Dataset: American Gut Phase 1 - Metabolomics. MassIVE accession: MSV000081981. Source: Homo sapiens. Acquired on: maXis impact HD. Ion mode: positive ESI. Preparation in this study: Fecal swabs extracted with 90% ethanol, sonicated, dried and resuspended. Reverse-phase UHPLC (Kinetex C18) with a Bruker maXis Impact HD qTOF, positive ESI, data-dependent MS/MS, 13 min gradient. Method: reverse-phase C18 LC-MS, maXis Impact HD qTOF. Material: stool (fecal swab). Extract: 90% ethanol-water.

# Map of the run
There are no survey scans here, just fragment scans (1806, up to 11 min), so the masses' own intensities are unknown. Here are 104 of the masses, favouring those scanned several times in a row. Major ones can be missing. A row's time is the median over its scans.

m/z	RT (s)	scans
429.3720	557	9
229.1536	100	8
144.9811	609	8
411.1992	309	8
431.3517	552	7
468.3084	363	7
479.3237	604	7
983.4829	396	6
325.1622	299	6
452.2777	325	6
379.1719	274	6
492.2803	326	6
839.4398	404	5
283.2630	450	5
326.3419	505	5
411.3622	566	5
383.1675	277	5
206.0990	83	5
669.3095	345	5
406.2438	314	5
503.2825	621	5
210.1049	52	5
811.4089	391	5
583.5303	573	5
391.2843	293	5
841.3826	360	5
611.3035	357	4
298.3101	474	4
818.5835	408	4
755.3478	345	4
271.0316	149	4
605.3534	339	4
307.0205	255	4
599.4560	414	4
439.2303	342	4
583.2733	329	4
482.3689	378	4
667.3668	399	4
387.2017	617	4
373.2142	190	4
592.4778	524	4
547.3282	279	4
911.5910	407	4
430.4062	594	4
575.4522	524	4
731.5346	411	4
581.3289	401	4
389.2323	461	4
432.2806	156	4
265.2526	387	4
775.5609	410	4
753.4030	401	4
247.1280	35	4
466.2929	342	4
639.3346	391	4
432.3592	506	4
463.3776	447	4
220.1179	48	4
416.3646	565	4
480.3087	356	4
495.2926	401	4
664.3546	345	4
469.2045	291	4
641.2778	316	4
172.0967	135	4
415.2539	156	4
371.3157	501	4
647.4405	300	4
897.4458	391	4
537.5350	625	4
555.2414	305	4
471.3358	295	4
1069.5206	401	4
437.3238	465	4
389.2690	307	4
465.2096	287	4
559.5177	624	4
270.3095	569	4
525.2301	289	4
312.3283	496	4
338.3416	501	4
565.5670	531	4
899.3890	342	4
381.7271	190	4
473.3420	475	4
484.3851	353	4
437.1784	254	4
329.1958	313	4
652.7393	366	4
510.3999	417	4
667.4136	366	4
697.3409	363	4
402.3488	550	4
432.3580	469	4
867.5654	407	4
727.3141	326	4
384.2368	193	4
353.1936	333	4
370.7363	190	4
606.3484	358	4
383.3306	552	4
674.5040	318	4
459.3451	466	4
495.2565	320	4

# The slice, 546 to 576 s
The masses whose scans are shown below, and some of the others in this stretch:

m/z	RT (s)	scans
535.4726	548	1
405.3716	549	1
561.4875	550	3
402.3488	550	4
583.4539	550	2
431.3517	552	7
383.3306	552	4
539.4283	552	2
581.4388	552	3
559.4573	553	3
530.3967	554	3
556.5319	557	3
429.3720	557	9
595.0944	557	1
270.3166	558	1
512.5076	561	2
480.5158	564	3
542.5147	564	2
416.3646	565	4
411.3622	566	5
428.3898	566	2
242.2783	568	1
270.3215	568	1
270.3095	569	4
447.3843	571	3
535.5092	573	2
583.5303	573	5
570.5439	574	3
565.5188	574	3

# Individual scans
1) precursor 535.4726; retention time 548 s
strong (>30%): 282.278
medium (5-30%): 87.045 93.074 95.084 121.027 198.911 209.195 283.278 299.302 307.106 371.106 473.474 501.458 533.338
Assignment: Ion formula probably C34H63O4+. This scan alone may not settle the call. Some main peaks are unassigned, so the spectrum may be mixed.

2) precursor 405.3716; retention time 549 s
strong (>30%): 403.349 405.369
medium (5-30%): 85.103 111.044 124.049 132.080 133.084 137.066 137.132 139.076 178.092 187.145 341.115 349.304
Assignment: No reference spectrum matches. No confident formula. Fragments with one fitting formula: 137.132 C10H17+, 132.080 C9H10N+, 111.044 C6H7O2+.

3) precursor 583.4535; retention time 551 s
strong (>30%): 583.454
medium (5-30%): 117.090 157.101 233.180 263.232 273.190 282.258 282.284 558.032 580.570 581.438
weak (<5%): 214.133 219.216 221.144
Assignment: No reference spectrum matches. No confident formula. Fragments with one fitting formula: 157.101 C12H13+.

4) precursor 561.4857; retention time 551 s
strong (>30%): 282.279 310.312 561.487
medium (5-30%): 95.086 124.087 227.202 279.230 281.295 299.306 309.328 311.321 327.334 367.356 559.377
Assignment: Ion formula probably C36H65O4+. This scan alone may not settle the call. Some main peaks are unassigned, so the spectrum may be mixed.

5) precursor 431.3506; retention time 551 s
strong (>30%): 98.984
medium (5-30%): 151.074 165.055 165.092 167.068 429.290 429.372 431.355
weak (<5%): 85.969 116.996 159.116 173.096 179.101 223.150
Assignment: Ion formula probably C28H47O3+. This scan alone may not settle the call. Some main peaks are unassigned, so the spectrum may be mixed.

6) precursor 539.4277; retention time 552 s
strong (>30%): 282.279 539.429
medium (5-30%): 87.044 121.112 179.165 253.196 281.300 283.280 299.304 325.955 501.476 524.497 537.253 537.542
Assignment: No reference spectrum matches. No confident formula. Fragments with one fitting formula: 87.044 C4H7O2+.

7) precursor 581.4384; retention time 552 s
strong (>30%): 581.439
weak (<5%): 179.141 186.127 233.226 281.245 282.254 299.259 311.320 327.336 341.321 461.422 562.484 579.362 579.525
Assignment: Ion formula probably C32H62NaO7+. This ion alone may not settle the call.

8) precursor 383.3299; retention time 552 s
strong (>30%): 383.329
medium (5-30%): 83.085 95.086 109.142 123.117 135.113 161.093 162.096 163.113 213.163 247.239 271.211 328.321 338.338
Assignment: Composition C27H43O+; not identified further. This scan alone may not settle the call.

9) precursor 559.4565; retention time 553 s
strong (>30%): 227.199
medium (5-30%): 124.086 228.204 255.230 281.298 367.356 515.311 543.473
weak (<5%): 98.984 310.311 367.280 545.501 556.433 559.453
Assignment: Ion formula probably C32H63O7+.

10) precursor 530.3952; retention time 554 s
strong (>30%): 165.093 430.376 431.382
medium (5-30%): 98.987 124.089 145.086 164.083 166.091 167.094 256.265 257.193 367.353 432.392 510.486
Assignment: Ion formula probably C34H53NNaO2+. This ion alone may not settle the call.

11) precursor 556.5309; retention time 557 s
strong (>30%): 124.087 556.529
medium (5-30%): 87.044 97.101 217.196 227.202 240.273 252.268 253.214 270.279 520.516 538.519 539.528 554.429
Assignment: Ion formula probably C34H70NO4+. (p = 0.83).
Peak formulas, by exact mass: 87.044: C4H7O2+ | 97.101: C7H13+ | 217.196: C16H25+ | 227.202: C14H27O2+ | 252.268: C17H34N+ | 270.279: C17H36NO+ | 538.519: C34H68NO3+ loss of H2O | 556.529: precursor

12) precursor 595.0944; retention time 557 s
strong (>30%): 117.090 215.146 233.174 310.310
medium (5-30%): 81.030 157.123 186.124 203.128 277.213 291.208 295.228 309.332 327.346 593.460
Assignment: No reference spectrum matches. No confident formula. Fragments with one fitting formula: 157.123 C9H17O2+.

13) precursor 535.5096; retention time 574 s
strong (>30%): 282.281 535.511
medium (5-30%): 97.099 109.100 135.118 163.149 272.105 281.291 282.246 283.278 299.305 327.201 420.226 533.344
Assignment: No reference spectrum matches. No confident formula. Fragments with one fitting formula: 163.149 C12H19+, 109.100 C8H13+.

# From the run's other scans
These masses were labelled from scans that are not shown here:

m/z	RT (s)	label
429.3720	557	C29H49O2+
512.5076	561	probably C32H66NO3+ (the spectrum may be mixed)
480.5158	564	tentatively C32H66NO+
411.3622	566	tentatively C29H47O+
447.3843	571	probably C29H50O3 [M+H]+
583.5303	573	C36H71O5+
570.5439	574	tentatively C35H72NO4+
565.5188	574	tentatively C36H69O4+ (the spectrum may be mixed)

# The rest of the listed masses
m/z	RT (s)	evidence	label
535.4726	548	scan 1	tentatively C34H63O4+ (the spectrum may be mixed)
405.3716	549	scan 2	unassigned
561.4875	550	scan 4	tentatively C36H65O4+ (the spectrum may be mixed)
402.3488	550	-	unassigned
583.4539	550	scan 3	unassigned
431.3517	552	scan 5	tentatively C28H47O3+ (the spectrum may be mixed)
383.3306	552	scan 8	probably C27H43O+
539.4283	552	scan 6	unassigned
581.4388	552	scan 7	tentatively C32H62NaO7+
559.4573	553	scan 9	tentatively C32H63O7+
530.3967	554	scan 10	tentatively C34H53NNaO2+
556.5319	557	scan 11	tentatively C34H70NO4+
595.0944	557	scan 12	unassigned
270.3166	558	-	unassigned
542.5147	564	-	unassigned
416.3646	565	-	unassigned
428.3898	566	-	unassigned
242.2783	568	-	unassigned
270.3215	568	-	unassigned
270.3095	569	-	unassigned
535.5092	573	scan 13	unassigned